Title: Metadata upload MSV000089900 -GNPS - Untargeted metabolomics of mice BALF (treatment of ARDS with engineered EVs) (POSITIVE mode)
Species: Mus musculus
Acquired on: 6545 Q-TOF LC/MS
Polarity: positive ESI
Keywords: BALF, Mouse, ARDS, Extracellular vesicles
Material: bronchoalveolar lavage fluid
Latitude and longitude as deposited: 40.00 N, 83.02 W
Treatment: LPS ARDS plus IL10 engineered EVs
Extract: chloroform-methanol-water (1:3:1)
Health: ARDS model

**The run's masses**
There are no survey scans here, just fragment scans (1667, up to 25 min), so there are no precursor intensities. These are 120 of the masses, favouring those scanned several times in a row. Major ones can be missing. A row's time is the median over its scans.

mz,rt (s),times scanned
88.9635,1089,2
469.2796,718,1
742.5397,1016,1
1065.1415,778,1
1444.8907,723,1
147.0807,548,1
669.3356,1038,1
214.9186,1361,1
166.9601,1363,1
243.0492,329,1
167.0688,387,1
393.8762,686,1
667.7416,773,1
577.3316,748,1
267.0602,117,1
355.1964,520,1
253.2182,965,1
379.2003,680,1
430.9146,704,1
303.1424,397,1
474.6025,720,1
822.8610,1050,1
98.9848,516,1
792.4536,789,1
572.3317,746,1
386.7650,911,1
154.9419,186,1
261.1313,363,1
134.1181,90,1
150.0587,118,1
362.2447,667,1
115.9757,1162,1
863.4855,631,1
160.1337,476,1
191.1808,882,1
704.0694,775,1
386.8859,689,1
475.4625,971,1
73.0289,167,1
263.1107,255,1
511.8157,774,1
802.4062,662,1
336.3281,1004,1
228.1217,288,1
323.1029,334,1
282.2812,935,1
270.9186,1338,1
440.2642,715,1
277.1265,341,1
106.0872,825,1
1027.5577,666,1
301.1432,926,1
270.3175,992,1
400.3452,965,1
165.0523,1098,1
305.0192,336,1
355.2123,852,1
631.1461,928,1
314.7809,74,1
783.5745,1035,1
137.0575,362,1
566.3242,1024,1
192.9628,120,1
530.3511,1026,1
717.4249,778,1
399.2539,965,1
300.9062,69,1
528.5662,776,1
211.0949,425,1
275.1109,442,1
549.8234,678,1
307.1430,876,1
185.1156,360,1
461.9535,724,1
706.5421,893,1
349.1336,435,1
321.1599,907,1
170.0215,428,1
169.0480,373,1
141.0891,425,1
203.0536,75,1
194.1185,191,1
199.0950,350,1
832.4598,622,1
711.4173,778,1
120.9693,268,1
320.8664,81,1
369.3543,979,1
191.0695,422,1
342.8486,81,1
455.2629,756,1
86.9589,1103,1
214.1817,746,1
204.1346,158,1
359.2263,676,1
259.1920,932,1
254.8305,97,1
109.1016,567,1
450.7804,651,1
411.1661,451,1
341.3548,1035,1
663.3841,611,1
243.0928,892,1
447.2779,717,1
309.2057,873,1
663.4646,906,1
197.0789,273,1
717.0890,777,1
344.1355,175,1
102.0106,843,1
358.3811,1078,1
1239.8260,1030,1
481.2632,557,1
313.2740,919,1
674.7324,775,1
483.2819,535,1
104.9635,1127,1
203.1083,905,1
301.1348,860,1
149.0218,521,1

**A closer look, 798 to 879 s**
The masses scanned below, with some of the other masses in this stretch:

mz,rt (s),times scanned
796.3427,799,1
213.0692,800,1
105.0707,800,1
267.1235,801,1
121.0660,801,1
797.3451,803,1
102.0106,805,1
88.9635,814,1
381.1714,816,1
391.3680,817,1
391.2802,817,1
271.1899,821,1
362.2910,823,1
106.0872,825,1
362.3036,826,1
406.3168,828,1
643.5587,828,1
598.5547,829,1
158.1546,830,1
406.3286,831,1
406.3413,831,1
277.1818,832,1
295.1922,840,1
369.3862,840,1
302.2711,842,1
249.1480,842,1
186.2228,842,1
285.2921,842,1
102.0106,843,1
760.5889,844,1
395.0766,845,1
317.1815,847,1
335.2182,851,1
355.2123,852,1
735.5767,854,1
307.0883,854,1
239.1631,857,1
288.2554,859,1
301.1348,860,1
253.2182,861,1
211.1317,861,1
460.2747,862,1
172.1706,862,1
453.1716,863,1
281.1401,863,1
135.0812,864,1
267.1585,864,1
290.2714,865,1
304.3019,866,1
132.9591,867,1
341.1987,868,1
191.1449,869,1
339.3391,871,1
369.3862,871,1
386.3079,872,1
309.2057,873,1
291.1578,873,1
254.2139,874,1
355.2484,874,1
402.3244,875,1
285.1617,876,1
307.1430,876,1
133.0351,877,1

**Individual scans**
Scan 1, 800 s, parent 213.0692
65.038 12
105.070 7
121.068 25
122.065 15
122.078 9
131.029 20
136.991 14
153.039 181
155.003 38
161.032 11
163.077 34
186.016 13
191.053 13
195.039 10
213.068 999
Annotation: Candidate ion formulas, none certain: C9H13N2O2S+, score 0.35.

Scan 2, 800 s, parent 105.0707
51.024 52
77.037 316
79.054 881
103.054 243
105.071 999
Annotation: The ion is C8H9+.
Fragment ions: 105.071 C8H9+ precursor | 79.054 C6H7+ (C2H2 lost) | 51.024 C4H3+ (C4H6 lost)

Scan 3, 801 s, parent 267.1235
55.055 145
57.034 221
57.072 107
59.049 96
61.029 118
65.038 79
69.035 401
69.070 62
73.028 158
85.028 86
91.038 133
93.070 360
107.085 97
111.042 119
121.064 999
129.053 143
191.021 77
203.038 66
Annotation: The ion is C14H19O5+.
Chance of each structure for C14H20O6 [M+H-H2O]+: Cc1ccc(C2OC(CO)C(O)C(C(O)CO)O2)cc1 6% | Cc1ccc(C2OCC(O)C(C(O)C(O)CO)O2)cc1 6% | not listed 88%
Fragment ions: 121.064 C8H9O+ (C6H10O4 lost) | 107.085 C8H11+ (C6H8O5 lost) | 93.070 C7H9+ (C7H10O5 lost) | 85.028 C4H5O2+ (C10H14O3 lost) | 73.028 C3H5O2+ (C11H14O3 lost) | 69.070 C5H9+ (C9H10O5 lost) | 69.035 C4H5O+ (C10H14O4 lost) | 65.038 C5H5+ | 61.029 C2H5O2+ | 59.049 C3H7O+ | 57.034 C3H5O+ | 55.055 C4H7+

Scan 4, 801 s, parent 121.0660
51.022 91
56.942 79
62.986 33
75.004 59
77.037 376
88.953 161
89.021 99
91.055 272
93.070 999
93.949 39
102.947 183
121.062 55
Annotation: Ion formula probably C8H9O+. A better scan would help confirm this.
Fragment ions: 93.070 C7H9+ (CO lost) | 91.055 C7H7+ (CH2O lost) | 51.022 C4H3+ (C4H6O lost)

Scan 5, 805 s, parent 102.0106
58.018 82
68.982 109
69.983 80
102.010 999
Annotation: Likely inorganic or metal-containing ion. A better scan would help confirm this.

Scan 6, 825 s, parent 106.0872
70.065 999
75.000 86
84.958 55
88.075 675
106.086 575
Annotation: C4H12NO2+; most likely C4H11NO2 as [M+H]+. No structure assigned.
Chance of each structure for C4H11NO2 [M+H]+: Diethanolamine, OCCNCCO 38% | 2-hydroxy-N-methylpropan-1-amine oxide, CC(O)C[NH+](C)[O-] 5% | 3-aminobutane-1,3-diol, CC(N)(O)CCO 5% | not listed 52%
Fragment ions: 106.086 C4H12NO2+ precursor | 88.075 C4H10NO+ (H2O lost) | 70.065 C4H8N+ (2 H2O lost)

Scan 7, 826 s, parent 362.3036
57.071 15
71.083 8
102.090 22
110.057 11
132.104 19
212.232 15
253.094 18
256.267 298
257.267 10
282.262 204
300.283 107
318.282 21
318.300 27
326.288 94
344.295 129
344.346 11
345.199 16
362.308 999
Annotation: The ion is C23H40NO2+. A better scan would help confirm this.
Fragment ions: 362.308 C23H40NO2+ precursor | 344.295 C23H38NO+ (H2O lost) | 326.288 C23H36N+ (2 H2O lost) | 318.282 C21H36NO+ (C2H4O lost) | 256.267 C16H34NO+ (C7H6O lost) | 57.071 C4H9+

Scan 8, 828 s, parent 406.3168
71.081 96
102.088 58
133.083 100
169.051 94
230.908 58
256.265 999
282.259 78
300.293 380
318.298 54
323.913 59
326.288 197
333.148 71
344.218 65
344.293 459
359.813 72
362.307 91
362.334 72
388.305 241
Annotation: Losses from the precursor: H2O to 388.305. Candidate ion formulas, none certain: C21H44NO6+, score 0.86. The first would be C21H43NO6 as [M+H]+. Assuming C21H44NO6+: fragment formulas: 388.305 C21H42NO5+, 300.293 C18H38NO2+, 256.265 C16H34NO+, 169.051 C8H9O4+.

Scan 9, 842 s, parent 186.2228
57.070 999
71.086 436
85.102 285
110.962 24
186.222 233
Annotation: The ion is C12H28N+.
Fragment ions: 186.222 C12H28N+ precursor | 85.102 C6H13+ (C6H15N lost) | 71.086 C5H11+ (C7H17N lost) | 57.070 C4H9+ (C8H19N lost)

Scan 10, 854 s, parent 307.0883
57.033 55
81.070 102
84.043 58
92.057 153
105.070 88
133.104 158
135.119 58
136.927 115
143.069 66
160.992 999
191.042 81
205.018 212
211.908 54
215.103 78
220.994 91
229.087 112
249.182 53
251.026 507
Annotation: Losses from the precursor: C4H8 to 251.026.

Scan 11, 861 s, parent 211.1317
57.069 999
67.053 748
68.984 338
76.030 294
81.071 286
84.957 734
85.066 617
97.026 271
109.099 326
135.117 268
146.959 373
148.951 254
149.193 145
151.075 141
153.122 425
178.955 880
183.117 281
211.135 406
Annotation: Not annotated.

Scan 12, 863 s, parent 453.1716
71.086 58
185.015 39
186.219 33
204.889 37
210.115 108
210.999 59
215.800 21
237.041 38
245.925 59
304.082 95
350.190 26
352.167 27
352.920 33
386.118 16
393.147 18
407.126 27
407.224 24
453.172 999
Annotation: Losses from the precursor: C2H6O to 407.126, C2H4O2 to 393.147.

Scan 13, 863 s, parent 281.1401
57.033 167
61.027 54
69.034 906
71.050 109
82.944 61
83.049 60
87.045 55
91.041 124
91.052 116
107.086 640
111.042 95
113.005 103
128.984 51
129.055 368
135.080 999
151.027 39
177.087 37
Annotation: The ion is C15H21O5+.
Chance of each structure for C15H22O6 [M+H-H2O]+: Cc1ccc(C2OC(CO)C(O)C(C(O)CO)O2)cc1C 18% | Cc1ccc(C2OCC(O)C(C(O)C(O)CO)O2)cc1C 8% | not listed 74%
Fragment ions: 135.080 C9H11O+ (C6H10O4 lost) | 129.055 C6H9O3+ (C9H12O2 lost) | 107.086 C8H11+ (C7H10O5 lost) | 87.045 C4H7O2+ (C11H14O3 lost) | 83.049 C5H7O+ (C10H14O4 lost) | 71.050 C4H7O+ | 69.034 C4H5O+ | 61.027 C2H5O2+ | 57.033 C3H5O+

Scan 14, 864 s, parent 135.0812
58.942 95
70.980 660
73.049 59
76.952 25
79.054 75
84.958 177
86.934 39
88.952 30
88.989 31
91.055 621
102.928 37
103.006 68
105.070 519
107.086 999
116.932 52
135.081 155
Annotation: C9H11O+; most likely C9H10O as [M+H]+. No structure assigned.
Fragment ions: 135.081 C9H11O+ precursor | 107.086 C8H11+ (CO lost) | 105.070 C8H9+ (CH2O lost) | 91.055 C7H7+ (C2H4O lost) | 79.054 C6H7+ (C3H4O lost)

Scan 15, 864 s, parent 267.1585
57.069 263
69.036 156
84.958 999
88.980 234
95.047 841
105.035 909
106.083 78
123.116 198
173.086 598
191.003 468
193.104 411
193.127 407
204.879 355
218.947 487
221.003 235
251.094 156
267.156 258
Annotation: Ion formula probably C15H23O4+. This spectrum alone may not be enough to confirm it. Much of the strong signal is not assigned to this ion.

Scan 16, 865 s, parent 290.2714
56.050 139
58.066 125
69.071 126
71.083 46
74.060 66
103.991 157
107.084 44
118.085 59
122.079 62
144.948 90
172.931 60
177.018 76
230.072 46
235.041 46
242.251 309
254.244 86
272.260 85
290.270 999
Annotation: Ion formula probably C16H36NO3+.

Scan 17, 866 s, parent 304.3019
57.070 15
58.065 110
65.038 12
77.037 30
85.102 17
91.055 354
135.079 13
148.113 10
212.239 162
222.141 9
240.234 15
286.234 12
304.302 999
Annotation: [M]+ of C21H38N: Benzododecinium, CCCCCCCCCCCC[N+](C)(C)Cc1ccccc1, or an isomer much like it.
Fragment ions: 304.302 C21H38N+ precursor | 212.239 C14H30N+ (C7H8 lost) | 91.055 C7H7+ | 85.102 C6H13+ | 58.065 C3H8N+ | 57.070 C4H9+

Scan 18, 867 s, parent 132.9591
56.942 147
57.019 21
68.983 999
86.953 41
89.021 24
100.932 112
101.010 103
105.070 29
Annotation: Likely inorganic or metal-containing ion.

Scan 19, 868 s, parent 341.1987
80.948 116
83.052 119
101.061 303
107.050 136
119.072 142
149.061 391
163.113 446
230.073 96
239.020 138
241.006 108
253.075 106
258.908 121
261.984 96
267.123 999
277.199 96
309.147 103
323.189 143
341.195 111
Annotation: C18H29O6+; most likely C18H28O6 as [M+H]+. No structure assigned. Class: Benzene and substituted derivatives. A better scan would help confirm this.
Chance of each structure for C18H28O6 [M+H]+: CC(C)(C)c1cc(CCC(=O)OCC(CO)(CO)CO)ccc1O (in silico) 19% | not listed 81%
Fragment ions: 341.195 C18H29O6+ precursor | 323.189 C18H27O5+ (H2O lost) | 267.123 C14H19O5+ (C4H10O lost) | 163.113 C11H15O+ (C7H14O5 lost) | 149.061 C9H9O2+ (C9H20O4 lost) | 119.072 C5H11O3+ | 107.050 C7H7O+ | 101.061 C5H9O2+

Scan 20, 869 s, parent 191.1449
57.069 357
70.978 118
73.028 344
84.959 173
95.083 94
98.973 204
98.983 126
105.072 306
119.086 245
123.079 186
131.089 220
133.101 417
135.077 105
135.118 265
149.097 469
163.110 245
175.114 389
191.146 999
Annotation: The ion is C13H19O+. A better scan would help confirm this.

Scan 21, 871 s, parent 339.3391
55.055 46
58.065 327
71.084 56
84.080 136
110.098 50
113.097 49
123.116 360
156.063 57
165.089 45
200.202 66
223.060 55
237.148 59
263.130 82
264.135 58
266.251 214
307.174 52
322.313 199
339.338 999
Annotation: Ion formula probably C21H43N2O+.
Chance of each structure for C21H42N2O [M+H]+: N-(2,2,6,6-tetramethylpiperidin-4-yl)dodecanamide, CCCCCCCCCCCC(=O)NC1CC(C)(C)NC(C)(C)C1 15% | not listed 85%
Fragment ions: 339.338 C21H43N2O+ precursor | 322.313 C21H40NO+ (NH3 lost) | 266.251 C17H32NO+ (C4H11N lost) | 200.202 C12H26NO+ (C9H17N lost) | 123.116 C9H15+ | 113.097 C7H13O+ | 110.098 C7H12N+ | 84.080 C5H10N+ | 58.065 C3H8N+ | 55.055 C4H7+

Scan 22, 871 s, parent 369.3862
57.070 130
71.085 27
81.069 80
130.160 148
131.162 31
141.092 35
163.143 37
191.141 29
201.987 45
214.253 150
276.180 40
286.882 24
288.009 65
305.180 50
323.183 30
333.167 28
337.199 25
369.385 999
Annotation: Ion formula probably C23H49N2O+.

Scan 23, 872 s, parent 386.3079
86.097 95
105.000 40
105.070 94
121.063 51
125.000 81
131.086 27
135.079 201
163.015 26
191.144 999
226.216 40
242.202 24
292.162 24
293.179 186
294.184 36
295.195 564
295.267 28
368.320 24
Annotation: Candidate ion formulas, none certain: C25H40NO2+, score 0.61. The first would be C25H39NO2 as [M+H]+. Assuming C25H40NO2+: peaks explained: 191.144 C13H19O+, 105.070 C8H9+, 86.097 C5H12N+.

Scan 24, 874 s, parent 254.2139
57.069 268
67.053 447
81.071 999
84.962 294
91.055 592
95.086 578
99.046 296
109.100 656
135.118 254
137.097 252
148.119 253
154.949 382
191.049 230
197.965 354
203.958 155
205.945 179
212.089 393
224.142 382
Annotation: Ion formula probably C15H28NO2+.

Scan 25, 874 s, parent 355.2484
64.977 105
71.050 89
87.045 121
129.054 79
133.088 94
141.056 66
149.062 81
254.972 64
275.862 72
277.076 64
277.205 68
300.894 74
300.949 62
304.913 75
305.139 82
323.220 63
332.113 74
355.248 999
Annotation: Losses from the precursor: CH4O to 323.220.

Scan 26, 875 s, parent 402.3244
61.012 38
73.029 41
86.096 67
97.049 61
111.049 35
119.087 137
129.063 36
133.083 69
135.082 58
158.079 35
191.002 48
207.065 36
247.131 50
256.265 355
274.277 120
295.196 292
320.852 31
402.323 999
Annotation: Losses from the precursor: C6H10O4 to 256.265.

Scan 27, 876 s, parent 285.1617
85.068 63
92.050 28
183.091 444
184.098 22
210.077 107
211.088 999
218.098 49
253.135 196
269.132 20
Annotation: C17H21N2O2+; most likely C17H20N2O2 as [M+H]+. No structure assigned.
Fragment ions: 253.135 C16H17N2O+ (CH4O lost) | 218.098 C16H12N+ | 211.088 C13H11N2O+ (C4H10O lost) | 183.091 C12H11N2+ (C5H10O2 lost)

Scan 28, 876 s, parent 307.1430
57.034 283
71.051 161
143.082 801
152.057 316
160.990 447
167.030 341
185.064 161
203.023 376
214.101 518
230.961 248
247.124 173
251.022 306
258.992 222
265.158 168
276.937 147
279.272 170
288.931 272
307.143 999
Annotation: Appears at about the same time as scan 27, and together they fit one molecule, C17H20N2O2, as [M+H]+ there and [M+Na]+ here. So this ion is probably C17H20N2NaO2+.

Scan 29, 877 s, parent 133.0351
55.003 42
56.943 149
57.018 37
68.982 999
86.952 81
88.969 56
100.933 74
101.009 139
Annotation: Probably not a sample metabolite as such: magnesium adduct ion, MgC3H9O4+.

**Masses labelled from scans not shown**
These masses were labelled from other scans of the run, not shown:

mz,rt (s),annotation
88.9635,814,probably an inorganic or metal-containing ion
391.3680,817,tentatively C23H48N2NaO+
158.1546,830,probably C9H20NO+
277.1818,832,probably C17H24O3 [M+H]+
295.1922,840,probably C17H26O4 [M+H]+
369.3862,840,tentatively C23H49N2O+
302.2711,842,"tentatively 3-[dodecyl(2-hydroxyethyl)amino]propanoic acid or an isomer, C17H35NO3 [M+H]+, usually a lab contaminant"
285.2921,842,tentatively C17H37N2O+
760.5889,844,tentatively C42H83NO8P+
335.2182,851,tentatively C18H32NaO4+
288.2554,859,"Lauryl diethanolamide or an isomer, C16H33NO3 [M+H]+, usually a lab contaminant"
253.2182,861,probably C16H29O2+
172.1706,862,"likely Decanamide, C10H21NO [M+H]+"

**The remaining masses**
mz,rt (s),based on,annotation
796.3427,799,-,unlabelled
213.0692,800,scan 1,unlabelled
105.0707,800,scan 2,C8H9+
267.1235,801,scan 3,C14H19O5+
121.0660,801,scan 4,tentatively C8H9O+
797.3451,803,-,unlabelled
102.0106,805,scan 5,probably an inorganic or metal-containing ion
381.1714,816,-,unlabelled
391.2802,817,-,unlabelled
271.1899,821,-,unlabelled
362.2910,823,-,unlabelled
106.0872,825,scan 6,probably C4H11NO2 [M+H]+
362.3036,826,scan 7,probably C23H40NO2+
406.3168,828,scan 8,unlabelled
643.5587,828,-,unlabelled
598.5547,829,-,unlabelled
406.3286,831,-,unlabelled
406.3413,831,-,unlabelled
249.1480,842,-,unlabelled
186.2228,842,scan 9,C12H28N+
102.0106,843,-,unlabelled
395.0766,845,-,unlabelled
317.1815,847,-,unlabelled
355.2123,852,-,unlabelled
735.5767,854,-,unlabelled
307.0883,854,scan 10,unlabelled
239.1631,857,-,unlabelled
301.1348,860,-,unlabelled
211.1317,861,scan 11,unlabelled
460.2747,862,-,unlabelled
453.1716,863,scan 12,unlabelled
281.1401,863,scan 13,C15H21O5+
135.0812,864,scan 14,probably C9H10O [M+H]+
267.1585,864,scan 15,tentatively C15H23O4+ (the spectrum may be mixed)
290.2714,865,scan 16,tentatively C16H36NO3+
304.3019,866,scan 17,"Benzododecinium or an isomer, C21H38N [M]+, usually a lab contaminant"
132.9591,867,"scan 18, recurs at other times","probably an inorganic or metal-containing ion (perhaps background, or a peak's tail)"
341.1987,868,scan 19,probably C18H28O6 [M+H]+
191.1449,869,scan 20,probably C13H19O+
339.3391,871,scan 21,tentatively C21H43N2O+
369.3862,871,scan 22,tentatively C23H49N2O+
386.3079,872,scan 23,unlabelled
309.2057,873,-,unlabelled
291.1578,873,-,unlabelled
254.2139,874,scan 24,tentatively C15H28NO2+
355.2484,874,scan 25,unlabelled
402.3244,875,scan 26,unlabelled
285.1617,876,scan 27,probably C17H20N2O2 [M+H]+
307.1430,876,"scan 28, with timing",probably [M+Na]+ of the molecule that gives 285.1617 (C17H20N2O2)
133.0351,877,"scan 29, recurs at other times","probably a magnesium adduct ion (perhaps background, or a peak's tail)"

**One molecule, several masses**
- At 876 s, 2 masses probably come from one molecule, C17H20N2O2: 285.1617 [M+H]+ and 307.1430 [M+Na]+.